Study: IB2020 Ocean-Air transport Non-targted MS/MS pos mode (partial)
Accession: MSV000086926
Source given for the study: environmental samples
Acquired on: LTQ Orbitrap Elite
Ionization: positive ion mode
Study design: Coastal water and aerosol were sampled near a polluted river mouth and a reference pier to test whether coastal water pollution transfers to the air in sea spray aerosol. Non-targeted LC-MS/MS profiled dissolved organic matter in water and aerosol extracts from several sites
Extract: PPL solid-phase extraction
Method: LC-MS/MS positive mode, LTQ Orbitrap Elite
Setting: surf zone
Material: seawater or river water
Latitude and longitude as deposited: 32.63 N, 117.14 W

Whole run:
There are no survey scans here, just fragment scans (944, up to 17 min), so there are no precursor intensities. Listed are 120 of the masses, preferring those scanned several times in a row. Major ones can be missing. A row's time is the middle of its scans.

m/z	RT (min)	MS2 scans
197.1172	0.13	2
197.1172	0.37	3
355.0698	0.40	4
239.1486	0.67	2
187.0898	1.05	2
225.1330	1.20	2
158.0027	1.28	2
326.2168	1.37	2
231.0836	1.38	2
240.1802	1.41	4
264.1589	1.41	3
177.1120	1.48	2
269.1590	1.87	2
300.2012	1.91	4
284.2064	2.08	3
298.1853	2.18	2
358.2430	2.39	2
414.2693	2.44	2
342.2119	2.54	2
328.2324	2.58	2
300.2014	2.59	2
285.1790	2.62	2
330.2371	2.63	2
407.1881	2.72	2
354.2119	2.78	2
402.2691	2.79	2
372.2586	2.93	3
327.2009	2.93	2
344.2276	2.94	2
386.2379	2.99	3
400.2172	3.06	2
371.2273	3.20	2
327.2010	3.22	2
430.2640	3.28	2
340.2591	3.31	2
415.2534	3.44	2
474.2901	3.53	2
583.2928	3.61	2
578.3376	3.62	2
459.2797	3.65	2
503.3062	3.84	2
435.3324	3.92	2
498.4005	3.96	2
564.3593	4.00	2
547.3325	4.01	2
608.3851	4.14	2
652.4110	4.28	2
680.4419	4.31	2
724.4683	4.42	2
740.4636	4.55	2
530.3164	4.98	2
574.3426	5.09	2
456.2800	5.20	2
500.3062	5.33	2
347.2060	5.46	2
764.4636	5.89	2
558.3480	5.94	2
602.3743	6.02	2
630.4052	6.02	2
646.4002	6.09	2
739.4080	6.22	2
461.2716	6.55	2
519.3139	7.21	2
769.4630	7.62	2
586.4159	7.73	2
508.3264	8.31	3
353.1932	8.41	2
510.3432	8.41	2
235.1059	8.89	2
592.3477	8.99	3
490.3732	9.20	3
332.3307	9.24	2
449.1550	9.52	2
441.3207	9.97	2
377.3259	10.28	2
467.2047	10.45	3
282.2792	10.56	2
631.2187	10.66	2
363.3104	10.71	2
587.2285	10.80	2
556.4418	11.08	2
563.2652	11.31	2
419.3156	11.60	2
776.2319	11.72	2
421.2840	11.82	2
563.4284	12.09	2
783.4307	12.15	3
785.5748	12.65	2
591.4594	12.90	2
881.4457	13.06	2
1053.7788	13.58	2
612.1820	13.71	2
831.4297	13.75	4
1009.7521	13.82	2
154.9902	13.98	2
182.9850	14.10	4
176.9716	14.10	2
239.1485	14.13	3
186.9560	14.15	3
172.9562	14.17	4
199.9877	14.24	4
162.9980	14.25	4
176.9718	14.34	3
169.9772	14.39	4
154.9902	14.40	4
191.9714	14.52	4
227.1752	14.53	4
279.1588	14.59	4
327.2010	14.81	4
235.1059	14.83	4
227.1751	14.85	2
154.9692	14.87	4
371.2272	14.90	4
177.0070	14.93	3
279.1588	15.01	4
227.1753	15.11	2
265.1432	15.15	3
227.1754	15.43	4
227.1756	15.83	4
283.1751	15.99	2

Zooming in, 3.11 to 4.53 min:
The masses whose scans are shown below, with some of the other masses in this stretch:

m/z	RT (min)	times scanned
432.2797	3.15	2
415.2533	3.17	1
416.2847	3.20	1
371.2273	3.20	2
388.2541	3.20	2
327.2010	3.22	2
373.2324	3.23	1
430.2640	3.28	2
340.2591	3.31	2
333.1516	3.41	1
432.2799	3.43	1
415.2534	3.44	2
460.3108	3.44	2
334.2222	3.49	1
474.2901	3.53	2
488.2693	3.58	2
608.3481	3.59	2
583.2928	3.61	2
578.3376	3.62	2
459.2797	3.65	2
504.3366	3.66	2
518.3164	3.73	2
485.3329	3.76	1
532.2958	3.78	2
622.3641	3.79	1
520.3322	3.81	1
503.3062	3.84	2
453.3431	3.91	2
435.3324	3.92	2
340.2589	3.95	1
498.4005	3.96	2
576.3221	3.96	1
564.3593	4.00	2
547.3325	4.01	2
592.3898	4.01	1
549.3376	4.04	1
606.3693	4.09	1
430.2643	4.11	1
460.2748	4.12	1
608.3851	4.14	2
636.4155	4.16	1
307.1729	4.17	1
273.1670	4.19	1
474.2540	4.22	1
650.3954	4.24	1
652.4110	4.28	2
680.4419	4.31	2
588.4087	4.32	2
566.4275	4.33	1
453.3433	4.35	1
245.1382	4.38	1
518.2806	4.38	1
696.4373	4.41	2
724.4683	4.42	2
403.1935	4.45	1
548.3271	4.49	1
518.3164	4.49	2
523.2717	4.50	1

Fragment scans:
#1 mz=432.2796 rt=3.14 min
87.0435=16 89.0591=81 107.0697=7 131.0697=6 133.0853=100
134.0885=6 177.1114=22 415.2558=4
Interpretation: [M+NH4]+ of C18H38O10, probably Nonaethylene glycol, OCCOCCOCCOCCOCCOCCOCCOCCOCCO. Likely class: Organooxygen compounds.
Fragment ions:
- 87.0435: C4H7O2+
- 89.0591: C4H9O2+
- 107.0697: C4H11O3+
- 131.0697: C6H11O3+
- 133.0853: C6H13O3+
- 177.1114: C8H17O4+
Ranked candidates for C18H38O10 [M+NH4]+:
- Nonaethylene glycol, OCCOCCOCCOCCOCCOCCOCCOCCOCCO: 86%
- something else: 14%

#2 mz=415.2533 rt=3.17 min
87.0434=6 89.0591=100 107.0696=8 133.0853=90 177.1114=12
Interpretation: Elutes with scan 1, and the two masses fit one molecule, C18H38O10, as [M+NH4]+ there and [M+H]+ here. Tentative: Nonaethylene glycol (C18H38O10, [M+H]+), OCCOCCOCCOCCOCCOCCOCCOCCOCCO, or a close isomer. Class: Organic oxygen compounds / Organooxygen compounds.
Fragment ions:
- 87.0434: C4H7O2+
- 89.0591: C4H9O2+
- 107.0696: C4H11O3+
- 133.0853: C6H13O3+
- 177.1114: C8H17O4+

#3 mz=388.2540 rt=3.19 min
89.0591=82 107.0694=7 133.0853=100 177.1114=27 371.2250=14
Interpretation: [M+NH4]+ of C16H34O9, probably Octaethylene glycol, OCCOCCOCCOCCOCCOCCOCCOCCO. Likely class: Organooxygen compounds.
Fragment ions:
- 89.0591: C4H9O2+
- 107.0694: C4H11O3+
- 133.0853: C6H13O3+
- 177.1114: C8H17O4+
- 371.2250: C16H35O9+
Ranked candidates for C16H34O9 [M+NH4]+:
- Octaethylene glycol, OCCOCCOCCOCCOCCOCCOCCOCCO: 89%
- something else: 11%

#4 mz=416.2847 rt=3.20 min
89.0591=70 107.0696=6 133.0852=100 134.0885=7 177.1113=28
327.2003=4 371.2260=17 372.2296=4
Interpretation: Ion C18H42NO9+, likely [M+NH4]+ of C18H38O9; structure open. Likely class: Organooxygen compounds.
Fragment ions:
- 89.0591: C4H9O2+
- 107.0696: C4H11O3+
- 133.0852: C6H13O3+
- 177.1113: C8H17O4+
- 327.2003: C14H31O8+
- 371.2260: C16H35O9+
Ranked candidates for C18H38O9 [M+NH4]+:
- 3,6,9,12,15,18,21,24-octaoxahexacosan-1-ol, CCOCCOCCOCCOCCOCCOCCOCCOCCO: 41%
- something else: 59%

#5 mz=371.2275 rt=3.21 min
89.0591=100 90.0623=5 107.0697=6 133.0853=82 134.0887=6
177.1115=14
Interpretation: Comes out with scan 3, and together they fit one molecule, C16H34O9, as [M+NH4]+ there and [M+H]+ here. The ion is then C16H35O9+.
Fragment ions:
- 89.0591: C4H9O2+
- 107.0697: C4H11O3+
- 133.0853: C6H13O3+
- 177.1115: C8H17O4+

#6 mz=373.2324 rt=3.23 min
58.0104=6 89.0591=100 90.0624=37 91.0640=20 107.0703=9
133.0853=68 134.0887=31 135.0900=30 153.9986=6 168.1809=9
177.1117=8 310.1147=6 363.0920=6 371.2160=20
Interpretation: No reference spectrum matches. No confident formula. Fragments with one fitting formula: 133.0853 C6H13O3+, 107.0703 C4H11O3+, 89.0591 C4H9O2+. Possible markers: 133.0853 (polyethylene glycol unit), 89.0591 (polyethylene glycol unit).

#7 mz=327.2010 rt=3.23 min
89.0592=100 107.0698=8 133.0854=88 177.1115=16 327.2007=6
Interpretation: [M+H]+ of C14H30O8: heptaethylene glycol, OCCOCCOCCOCCOCCOCCOCCO, or an isomer much like it. Likely class: Organooxygen compounds.
Fragment ions:
- 89.0592: C4H9O2+
- 107.0698: C4H11O3+
- 133.0854: C6H13O3+
- 177.1115: C8H17O4+
- 327.2007: precursor
Ranked candidates for C14H30O8 [M+H]+:
- heptaethylene glycol, OCCOCCOCCOCCOCCOCCOCCO: 49%
- something else: 51%

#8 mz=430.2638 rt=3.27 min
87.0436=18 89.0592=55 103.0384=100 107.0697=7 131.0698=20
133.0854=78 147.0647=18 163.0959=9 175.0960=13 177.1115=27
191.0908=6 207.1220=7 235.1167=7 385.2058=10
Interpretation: Tentatively CCOC(=O)COCCOCCOCCOCCOCCOCCOCCO (C18H36O10, [M+NH4]+). Likely class: Carboxylic acids and derivatives.
Fragment ions:
- 87.0436: C4H7O2+
- 89.0592: C4H9O2+
- 103.0384: C4H7O3+
- 107.0697: C4H11O3+
- 131.0698: C6H11O3+
- 133.0854: C6H13O3+
- 147.0647: C6H11O4+
- 163.0959: C7H15O4+
- 175.0960: C8H15O4+
- 177.1115: C8H17O4+
- 191.0908: C8H15O5+
- 207.1220: C9H19O5+
- 235.1167: C10H19O6+
- 385.2058: C16H33O10+
Ranked candidates for C18H36O10 [M+NH4]+:
- CCOC(=O)COCCOCCOCCOCCOCCOCCOCCO: 68%
- COC(=O)CCOCCOCCOCCOCCOCCOCCOCCO: 5%
- something else: 27%

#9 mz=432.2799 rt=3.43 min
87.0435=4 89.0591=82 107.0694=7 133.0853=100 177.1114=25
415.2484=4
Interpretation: [M+NH4]+ of C18H38O10, probably Nonaethylene glycol, OCCOCCOCCOCCOCCOCCOCCOCCOCCO. Likely class: Organooxygen compounds.
Fragment ions:
- 87.0435: C4H7O2+
- 89.0591: C4H9O2+
- 107.0694: C4H11O3+
- 133.0853: C6H13O3+
- 177.1114: C8H17O4+
Ranked candidates for C18H38O10 [M+NH4]+:
- Nonaethylene glycol, OCCOCCOCCOCCOCCOCCOCCOCCOCCO: 87%
- something else: 13%

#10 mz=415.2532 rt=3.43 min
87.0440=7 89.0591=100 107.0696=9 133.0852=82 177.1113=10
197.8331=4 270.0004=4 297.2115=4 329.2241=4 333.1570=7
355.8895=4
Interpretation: Elutes with scan 9, and together they fit one molecule, C18H38O10, as [M+NH4]+ there and [M+H]+ here. [M+H]+ of C18H38O10: Nonaethylene glycol, OCCOCCOCCOCCOCCOCCOCCOCCOCCO, or an isomer much like it. Likely class: Organooxygen compounds.
Fragment ions:
- 87.0440: C4H7O2+
- 89.0591: C4H9O2+
- 107.0696: C4H11O3+
- 133.0852: C6H13O3+
- 177.1113: C8H17O4+
Ranked candidates for C18H38O10 [M+H]+:
- Nonaethylene glycol, OCCOCCOCCOCCOCCOCCOCCOCCOCCO: 45%
- something else: 55%

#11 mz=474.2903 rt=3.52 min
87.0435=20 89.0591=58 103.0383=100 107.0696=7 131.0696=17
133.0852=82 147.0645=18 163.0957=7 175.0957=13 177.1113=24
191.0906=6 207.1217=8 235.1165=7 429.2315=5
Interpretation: Ion C20H44NO11+, likely [M+NH4]+ of C20H40O11; structure open.
Fragment ions:
- 87.0435: C4H7O2+
- 89.0591: C4H9O2+
- 103.0383: C4H7O3+
- 107.0696: C4H11O3+
- 131.0696: C6H11O3+
- 133.0852: C6H13O3+
- 147.0645: C6H11O4+
- 163.0957: C7H15O4+
- 175.0957: C8H15O4+
- 177.1113: C8H17O4+
- 191.0906: C8H15O5+
- 207.1217: C9H19O5+
- 235.1165: C10H19O6+
- 429.2315: C18H37O11+
Ranked candidates for C20H40O11 [M+NH4]+:
- CCOC(=O)COCCOCCOCCOCCOCCOCCOCCOCCO (in silico): 19%
- something else: 81%

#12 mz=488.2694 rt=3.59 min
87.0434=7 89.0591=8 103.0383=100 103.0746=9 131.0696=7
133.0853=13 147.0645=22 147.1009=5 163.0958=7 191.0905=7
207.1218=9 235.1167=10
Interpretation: Ion C20H42NO12+, likely [M+NH4]+ of C20H38O12; structure open. Likely class: Carboxylic acids and derivatives.
Fragment ions:
- 87.0434: C4H7O2+
- 89.0591: C4H9O2+
- 103.0383: C4H7O3+
- 103.0746: C5H11O2+
- 131.0696: C6H11O3+
- 133.0853: C6H13O3+
- 147.0645: C6H11O4+
- 147.1009: C7H15O3+
- 163.0958: C7H15O4+
- 191.0905: C8H15O5+
- 207.1218: C9H19O5+
- 235.1167: C10H19O6+
Ranked candidates for C20H38O12 [M+NH4]+:
- CCOC(=O)COCCOCCOCCOCCOCCOCCOCCOCC(=O)O (in silico): 15%
- COC(=O)CCOCCOCCOCCOCCOCCOCCOCCOCC(=O)O: 13%
- COC(=O)COCCOCCOCCOCCOCCOCCOCCOCC(=O)OC: 4%
- CC(=O)OCCOCCOCCOCCOCCOCCOCCOCCOCC(=O)O: 3%
- something else: 65%

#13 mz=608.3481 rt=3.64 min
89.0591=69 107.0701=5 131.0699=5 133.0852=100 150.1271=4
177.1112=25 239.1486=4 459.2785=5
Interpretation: Ion C25H54NO15+, likely [M+NH4]+ of C25H50O15; structure open. Likely class: Organooxygen compounds.
Fragment ions:
- 89.0591: C4H9O2+
- 107.0701: C4H11O3+
- 131.0699: C6H11O3+
- 133.0852: C6H13O3+
- 150.1271: C10H16N+
- 177.1112: C8H17O4+
- 239.1486: C10H23O6+
- 459.2785: C20H43O11+
Ranked candidates for C25H50O15 [M+NH4]+:
- OCCOCCOCCOCCOCCOCCOCCOCCOCCOCCOC1OCC(O)C(O)C1O (in silico): 13%
- OCCOCCOCCOCCOCCOCCOCCOCCOCCOCCOC1OC(CO)C(O)C1O (in silico): 6%
- O=C(O)OCCOCCOCCOCCOCCOCCOCCOCCOCCOCCOCCOCCO: 4%
- something else: 77%

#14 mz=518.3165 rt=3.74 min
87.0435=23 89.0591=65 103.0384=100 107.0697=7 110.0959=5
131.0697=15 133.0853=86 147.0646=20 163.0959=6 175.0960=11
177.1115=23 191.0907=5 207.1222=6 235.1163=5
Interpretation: Ion C22H48NO12+, likely [M+NH4]+ of C22H44O12; structure open. Likely class: Carboxylic acids and derivatives.
Fragment ions:
- 87.0435: C4H7O2+
- 89.0591: C4H9O2+
- 103.0384: C4H7O3+
- 107.0697: C4H11O3+
- 131.0697: C6H11O3+
- 133.0853: C6H13O3+
- 147.0646: C6H11O4+
- 163.0959: C7H15O4+
- 175.0960: C8H15O4+
- 177.1115: C8H17O4+
- 191.0907: C8H15O5+
- 207.1222: C9H19O5+
- 235.1163: C10H19O6+
Ranked candidates for C22H44O12 [M+NH4]+:
- CCOC(=O)COCCOCCOCCOCCOCCOCCOCCOCCOCCO (in silico): 20%
- COC(=O)CCOCCOCCOCCOCCOCCOCCOCCOCCOCCO: 3%
- something else: 77%

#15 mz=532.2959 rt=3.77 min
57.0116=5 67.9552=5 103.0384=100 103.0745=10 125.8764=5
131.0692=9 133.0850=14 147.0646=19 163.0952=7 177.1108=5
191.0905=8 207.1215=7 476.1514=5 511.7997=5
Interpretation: Ion C22H46NO13+, likely [M+NH4]+ of C22H42O13; structure open. Likely class: Carboxylic acids and derivatives.
Fragment ions:
- 103.0384: C4H7O3+
- 103.0745: C5H11O2+
- 131.0692: C6H11O3+
- 133.0850: C6H13O3+
- 147.0646: C6H11O4+
- 163.0952: C7H15O4+
- 177.1108: C8H17O4+
- 191.0905: C8H15O5+
- 207.1215: C9H19O5+
Ranked candidates for C22H42O13 [M+NH4]+:
- COC(=O)CCOCCOCCOCCOCCOCCOCCOCCOCCOCC(=O)O: 21%
- O=CCOCCOCCOCCOCCOCCOCCOCCOCCOCCOCC(=O)O: 18%
- COC(=O)COCCOCCOCCOCCOCCOCCOCCOCCOCC(=O)OC: 6%
- CC(=O)OCCOCCOCCOCCOCCOCCOCCOCCOCCOCC(=O)O: 6%
- something else: 49%

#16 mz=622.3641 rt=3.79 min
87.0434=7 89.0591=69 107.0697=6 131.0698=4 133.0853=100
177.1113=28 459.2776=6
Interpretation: Ion C26H56NO15+, likely [M+NH4]+ of C26H52O15; structure open. Likely class: Organooxygen compounds.
Fragment ions:
- 87.0434: C4H7O2+
- 89.0591: C4H9O2+
- 107.0697: C4H11O3+
- 131.0698: C6H11O3+
- 133.0853: C6H13O3+
- 177.1113: C8H17O4+
- 459.2776: C20H43O11+
Ranked candidates for C26H52O15 [M+NH4]+:
- CC1OC(OCCOCCOCCOCCOCCOCCOCCOCCOCCOCCO)C(O)C(O)C1O (in silico): 10%
- OCCOCCOCCOCCOCCOCCOCCOCCOCCOCCOC1CC(O)C(O)C(CO)O1 (in silico): 3%
- something else: 87%

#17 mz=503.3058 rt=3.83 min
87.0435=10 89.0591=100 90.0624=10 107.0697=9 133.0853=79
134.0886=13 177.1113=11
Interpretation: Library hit: undecaethylene glycol; C22H46O12; [M+H]+; OCCOCCOCCOCCOCCOCCOCCOCCOCCOCCOCCO. Belongs to Organic oxygen compounds > Organooxygen compounds.
Fragment ions:
- 87.0435: C4H7O2+
- 89.0591: C4H9O2+
- 107.0697: C4H11O3+
- 133.0853: C6H13O3+
- 177.1113: C8H17O4+

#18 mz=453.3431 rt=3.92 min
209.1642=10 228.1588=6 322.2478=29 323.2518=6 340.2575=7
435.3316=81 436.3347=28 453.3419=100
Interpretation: Tentatively O=C1CCCCCNC(=O)CCCCCNC(=O)CCCCCNC(=O)CCCCCN1 (C24H44N4O4, [M+H]+). Likely class: Lactams.
Fragment ions:
- 209.1642: C12H21N2O+
- 228.1588: C12H22NO3+
- 322.2478: C18H32N3O2+
- 340.2575: C18H34N3O3+
- 435.3316: C24H43N4O3+
- 453.3419: precursor
Ranked candidates for C24H44N4O4 [M+H]+:
- O=C1CCCCCNC(=O)CCCCCNC(=O)CCCCCNC(=O)CCCCCN1: 65%
- something else: 35%

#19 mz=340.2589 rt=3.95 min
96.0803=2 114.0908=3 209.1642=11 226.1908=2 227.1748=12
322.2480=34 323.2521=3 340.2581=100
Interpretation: [M+H]+ of C18H33N3O3, probably O=C1CCCCCNC(=O)CCCCCNC(=O)CCCCCN1. Likely class: Lactams.
Fragment ions:
- 96.0803: C6H10N+
- 114.0908: C6H12NO+
- 209.1642: C12H21N2O+
- 226.1908: C12H24N3O+
- 227.1748: C12H23N2O2+
- 322.2480: C18H32N3O2+
- 340.2581: precursor
Ranked candidates for C18H33N3O3 [M+H]+:
- O=C1CCCCCNC(=O)CCCCCNC(=O)CCCCCN1: 75%
- something else: 25%

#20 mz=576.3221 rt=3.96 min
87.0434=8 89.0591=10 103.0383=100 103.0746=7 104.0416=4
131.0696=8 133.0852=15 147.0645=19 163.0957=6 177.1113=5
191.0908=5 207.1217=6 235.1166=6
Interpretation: [M+NH4]+ of C24H46O14; a weak lead is COC(=O)CCOCCOCCOCCOCCOCCOCCOCCOCCOCCOCC(=O)O or something close to it. Likely class: Carboxylic acids and derivatives.
Fragment ions:
- 87.0434: C4H7O2+
- 89.0591: C4H9O2+
- 103.0383: C4H7O3+
- 103.0746: C5H11O2+
- 131.0696: C6H11O3+
- 133.0852: C6H13O3+
- 147.0645: C6H11O4+
- 163.0957: C7H15O4+
- 177.1113: C8H17O4+
- 191.0908: C8H15O5+
- 207.1217: C9H19O5+
- 235.1166: C10H19O6+
Ranked candidates for C24H46O14 [M+NH4]+:
- COC(=O)CCOCCOCCOCCOCCOCCOCCOCCOCCOCCOCC(=O)O: 27%
- O=CCOCCOCCOCCOCCOCCOCCOCCOCCOCCOCCOCC(=O)O: 14%
- CC(=O)OCCOCCOCCOCCOCCOCCOCCOCCOCCOCCOCC(=O)O: 14%
- COC(=O)COCCOCCOCCOCCOCCOCCOCCOCCOCCOCC(=O)OC: 4%
- something else: 41%

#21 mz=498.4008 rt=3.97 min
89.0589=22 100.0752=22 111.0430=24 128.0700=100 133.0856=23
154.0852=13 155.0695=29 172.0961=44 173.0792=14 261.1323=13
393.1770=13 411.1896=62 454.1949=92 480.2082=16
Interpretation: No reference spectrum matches. No confident formula. Fragments with one fitting formula: 172.0961 C8H14NO3+, 155.0695 C8H11O3+, 154.0852 C8H12NO2+, 133.0856 C6H13O3+, 128.0700 C6H10NO2+, 100.0752 C5H10NO+, 89.0589 C4H9O2+. Possible markers: 133.0856 (polyethylene glycol unit), 89.0589 (polyethylene glycol unit).

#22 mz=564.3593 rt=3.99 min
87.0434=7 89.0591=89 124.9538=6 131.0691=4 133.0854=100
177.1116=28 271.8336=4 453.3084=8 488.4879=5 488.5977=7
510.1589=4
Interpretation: Best structure, with high confidence: dodecaethylene glycol, OCCOCCOCCOCCOCCOCCOCCOCCOCCOCCOCCOCCO (C24H50O13, [M+NH4]+). Likely class: Organooxygen compounds.
Fragment ions:
- 87.0434: C4H7O2+
- 89.0591: C4H9O2+
- 131.0691: C6H11O3+
- 133.0854: C6H13O3+
- 177.1116: C8H17O4+
Ranked candidates for C24H50O13 [M+NH4]+:
- dodecaethylene glycol, OCCOCCOCCOCCOCCOCCOCCOCCOCCOCCOCCOCCO: 94%
- something else: 6%

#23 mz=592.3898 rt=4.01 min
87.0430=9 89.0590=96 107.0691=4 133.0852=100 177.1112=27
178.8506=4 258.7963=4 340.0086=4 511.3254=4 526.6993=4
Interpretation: Ion C26H58NO13+, likely [M+NH4]+ of C26H54O13; structure open. Likely class: Organooxygen compounds.
Fragment ions:
- 87.0430: C4H7O2+
- 89.0590: C4H9O2+
- 107.0691: C4H11O3+
- 133.0852: C6H13O3+
- 177.1112: C8H17O4+
Ranked candidates for C26H54O13 [M+NH4]+:
- CCOCCOCCOCCOCCOCCOCCOCCOCCOCCOCCOCCOCCO: 16%
- OCCOCCOCCOCCOCCOCCCCOCCOCCOCCOCCOCCOCCO: 9%
- something else: 75%

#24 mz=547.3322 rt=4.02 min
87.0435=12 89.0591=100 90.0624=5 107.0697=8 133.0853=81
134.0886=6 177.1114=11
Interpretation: Comes out with scan 22, and together they fit one molecule, C24H50O13, as [M+NH4]+ there and [M+H]+ here. [M+H]+ of C24H50O13, probably dodecaethylene glycol, OCCOCCOCCOCCOCCOCCOCCOCCOCCOCCOCCOCCO. Likely class: Organooxygen compounds.
Fragment ions:
- 87.0435: C4H7O2+
- 89.0591: C4H9O2+
- 107.0697: C4H11O3+
- 133.0853: C6H13O3+
- 177.1114: C8H17O4+
Ranked candidates for C24H50O13 [M+H]+:
- dodecaethylene glycol, OCCOCCOCCOCCOCCOCCOCCOCCOCCOCCOCCOCCO: 84%
- something else: 16%

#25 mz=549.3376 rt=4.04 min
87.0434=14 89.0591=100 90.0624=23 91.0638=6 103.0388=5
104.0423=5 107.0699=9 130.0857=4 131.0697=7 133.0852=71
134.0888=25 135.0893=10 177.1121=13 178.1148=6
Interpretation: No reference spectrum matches. No confident formula. Fragments with one fitting formula: 133.0852 C6H13O3+, 131.0697 C6H11O3+, 107.0699 C4H11O3+, 103.0388 C4H7O3+, 89.0591 C4H9O2+, 87.0434 C4H7O2+. Possible markers: 133.0852 (polyethylene glycol unit), 89.0591 (polyethylene glycol unit).

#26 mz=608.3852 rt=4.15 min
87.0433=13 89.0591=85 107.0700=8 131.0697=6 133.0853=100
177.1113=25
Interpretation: Best structure, with high confidence: HO-PEG13-OH, OCCOCCOCCOCCOCCOCCOCCOCCOCCOCCOCCOCCOCCO (C26H54O14, [M+NH4]+). Likely class: Organooxygen compounds.
Fragment ions:
- 87.0433: C4H7O2+
- 89.0591: C4H9O2+
- 107.0700: C4H11O3+
- 131.0697: C6H11O3+
- 133.0853: C6H13O3+
- 177.1113: C8H17O4+
Ranked candidates for C26H54O14 [M+NH4]+:
- HO-PEG13-OH, OCCOCCOCCOCCOCCOCCOCCOCCOCCOCCOCCOCCOCCO: 95%
- something else: 5%

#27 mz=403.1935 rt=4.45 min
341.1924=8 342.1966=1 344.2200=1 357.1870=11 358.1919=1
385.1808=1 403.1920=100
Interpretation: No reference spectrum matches. Candidate ion formulas, none certain: C23H31O4S+, score 0.49. Precursor loses H2O to 385.1808, CH2O2 to 357.1870.

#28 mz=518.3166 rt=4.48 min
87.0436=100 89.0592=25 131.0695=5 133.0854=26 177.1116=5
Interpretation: Ion C22H48NO12+, likely [M+NH4]+ of C22H44O12; structure open. Likely class: Carboxylic acids and derivatives.
Fragment ions:
- 87.0436: C4H7O2+
- 89.0592: C4H9O2+
- 131.0695: C6H11O3+
- 133.0854: C6H13O3+
- 177.1116: C8H17O4+
Ranked candidates for C22H44O12 [M+NH4]+:
- CC(=O)OCCOCCOCCOCCOCCOCCOCCOCCOCCOCCO (in silico): 21%
- COC(=O)CCOCCOCCOCCOCCOCCOCCOCCOCCOCCO: 3%
- something else: 76%

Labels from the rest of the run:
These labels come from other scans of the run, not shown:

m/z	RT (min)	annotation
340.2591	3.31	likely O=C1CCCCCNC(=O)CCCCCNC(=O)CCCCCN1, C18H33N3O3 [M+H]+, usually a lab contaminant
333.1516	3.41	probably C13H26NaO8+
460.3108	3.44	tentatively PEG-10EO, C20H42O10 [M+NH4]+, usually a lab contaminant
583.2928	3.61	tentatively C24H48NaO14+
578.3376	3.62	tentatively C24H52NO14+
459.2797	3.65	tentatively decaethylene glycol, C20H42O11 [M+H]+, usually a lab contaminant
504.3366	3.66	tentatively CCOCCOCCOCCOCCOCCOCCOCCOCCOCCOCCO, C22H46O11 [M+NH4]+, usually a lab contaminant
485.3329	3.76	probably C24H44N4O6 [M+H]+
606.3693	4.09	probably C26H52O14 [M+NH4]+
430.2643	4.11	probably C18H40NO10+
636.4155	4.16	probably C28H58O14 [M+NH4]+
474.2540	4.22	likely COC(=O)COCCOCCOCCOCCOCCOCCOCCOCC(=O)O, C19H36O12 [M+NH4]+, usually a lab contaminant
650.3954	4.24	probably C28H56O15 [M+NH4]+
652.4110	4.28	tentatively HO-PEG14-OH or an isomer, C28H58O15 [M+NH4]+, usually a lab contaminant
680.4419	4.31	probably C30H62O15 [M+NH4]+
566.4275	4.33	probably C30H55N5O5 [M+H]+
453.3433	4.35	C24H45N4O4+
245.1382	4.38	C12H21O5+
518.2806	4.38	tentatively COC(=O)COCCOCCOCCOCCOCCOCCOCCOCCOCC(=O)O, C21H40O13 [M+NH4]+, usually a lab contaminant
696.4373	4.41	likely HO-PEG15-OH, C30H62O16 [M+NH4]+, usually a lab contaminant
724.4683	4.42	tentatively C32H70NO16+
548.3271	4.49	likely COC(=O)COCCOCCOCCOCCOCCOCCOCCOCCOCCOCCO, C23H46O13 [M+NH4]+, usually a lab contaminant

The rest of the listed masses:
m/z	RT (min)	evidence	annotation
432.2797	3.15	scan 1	likely Nonaethylene glycol, C18H38O10 [M+NH4]+, usually a lab contaminant
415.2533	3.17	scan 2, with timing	probably [M+H]+ of the molecule that gives 432.2797 (likely Nonaethylene glycol), usually a lab contaminant
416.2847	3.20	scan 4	probably C18H38O9 [M+NH4]+, in a PEG-type series, so probably a contaminant
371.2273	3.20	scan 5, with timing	probably [M+H]+ of the molecule that gives 388.2541 (likely Octaethylene glycol), usually a lab contaminant
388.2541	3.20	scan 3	likely Octaethylene glycol, C16H34O9 [M+NH4]+, usually a lab contaminant
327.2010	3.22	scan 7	heptaethylene glycol or an isomer, C14H30O8 [M+H]+, usually a lab contaminant
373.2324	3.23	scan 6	unknown
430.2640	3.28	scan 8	tentatively CCOC(=O)COCCOCCOCCOCCOCCOCCOCCO, C18H36O10 [M+NH4]+, usually a lab contaminant
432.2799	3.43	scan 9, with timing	probably [M+NH4]+ of the molecule that gives 415.2534 (Nonaethylene glycol or an isomer), usually a lab contaminant
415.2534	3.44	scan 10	Nonaethylene glycol or an isomer, C18H38O10 [M+H]+, usually a lab contaminant
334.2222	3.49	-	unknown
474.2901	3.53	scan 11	probably C20H40O11 [M+NH4]+, in a PEG-type series, so probably a contaminant
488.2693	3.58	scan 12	probably C20H38O12 [M+NH4]+
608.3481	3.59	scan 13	probably C25H50O15 [M+NH4]+
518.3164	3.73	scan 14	probably C22H44O12 [M+NH4]+, in a PEG-type series, so probably a contaminant
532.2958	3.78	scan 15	probably C22H42O13 [M+NH4]+
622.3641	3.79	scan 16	probably C26H52O15 [M+NH4]+
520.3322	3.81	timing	probably [M+NH4]+ of the molecule that gives 503.3062 (putatively undecaethylene glycol), usually a lab contaminant
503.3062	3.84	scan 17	putatively undecaethylene glycol, C22H46O12 [M+H]+, usually a lab contaminant
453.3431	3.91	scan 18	tentatively O=C1CCCCCNC(=O)CCCCCNC(=O)CCCCCNC(=O)CCCCCN1, C24H44N4O4 [M+H]+, usually a lab contaminant
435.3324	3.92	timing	probably [M+H-H2O]+ of the molecule that gives 453.3431 (tentatively O=C1CCCCCNC(=O)CCCCCNC(=O)CCCCCNC(=O)CCCCCN1), usually a lab contaminant
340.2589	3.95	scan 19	likely O=C1CCCCCNC(=O)CCCCCNC(=O)CCCCCN1, C18H33N3O3 [M+H]+, usually a lab contaminant
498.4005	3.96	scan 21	unknown
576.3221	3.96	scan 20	tentatively COC(=O)CCOCCOCCOCCOCCOCCOCCOCCOCCOCCOCC(=O)O or an isomer, C24H46O14 [M+NH4]+, usually a lab contaminant
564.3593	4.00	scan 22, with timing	probably [M+NH4]+ of the molecule that gives 547.3325 (likely dodecaethylene glycol), usually a lab contaminant
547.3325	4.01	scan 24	likely dodecaethylene glycol, C24H50O13 [M+H]+, usually a lab contaminant
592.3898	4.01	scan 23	probably C26H54O13 [M+NH4]+
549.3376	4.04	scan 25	unknown
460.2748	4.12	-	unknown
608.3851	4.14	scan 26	HO-PEG13-OH, C26H54O14 [M+NH4]+, usually a lab contaminant
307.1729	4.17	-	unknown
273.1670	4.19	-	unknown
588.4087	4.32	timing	probably [M+Na]+ of the molecule that gives 566.4275 (C30H55N5O5)
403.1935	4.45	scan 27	unknown
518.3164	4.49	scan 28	probably C22H44O12 [M+NH4]+
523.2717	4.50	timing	probably [M+Na]+ of the molecule that gives 518.3164 (C22H44O12)

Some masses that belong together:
- At 3.15 min, 2 masses probably come from one molecule, likely Nonaethylene glycol (C18H38O10), usually a lab contaminant: 432.2797 [M+NH4]+ and 415.2533 [M+H]+.
- At 3.20 min, 2 masses probably come from one molecule, likely Octaethylene glycol (C16H34O9), usually a lab contaminant: 388.2541 [M+NH4]+ and 371.2273 [M+H]+.
- At 3.44 min, 2 masses probably come from one molecule, Nonaethylene glycol or an isomer (C18H38O10), usually a lab contaminant: 415.2534 [M+H]+ and 432.2799 [M+NH4]+.
- At 3.84 min, 2 masses probably come from one molecule, putatively undecaethylene glycol (C22H46O12), usually a lab contaminant: 503.3062 [M+H]+ and 520.3322 [M+NH4]+.
- At 3.91 min, 2 masses probably come from one molecule, tentatively O=C1CCCCCNC(=O)CCCCCNC(=O)CCCCCNC(=O)CCCCCN1 (C24H44N4O4), usually a lab contaminant: 453.3431 [M+H]+ and 435.3324 [M+H-H2O]+.
- At 4.01 min, 2 masses probably come from one molecule, likely dodecaethylene glycol (C24H50O13), usually a lab contaminant: 547.3325 [M+H]+ and 564.3593 [M+NH4]+.
- At 4.33 min, 2 masses probably come from one molecule, C30H55N5O5: 566.4275 [M+H]+ and 588.4087 [M+Na]+.
- At 4.49 min, 2 masses probably come from one molecule, C22H44O12: 518.3164 [M+NH4]+ and 523.2717 [M+Na]+.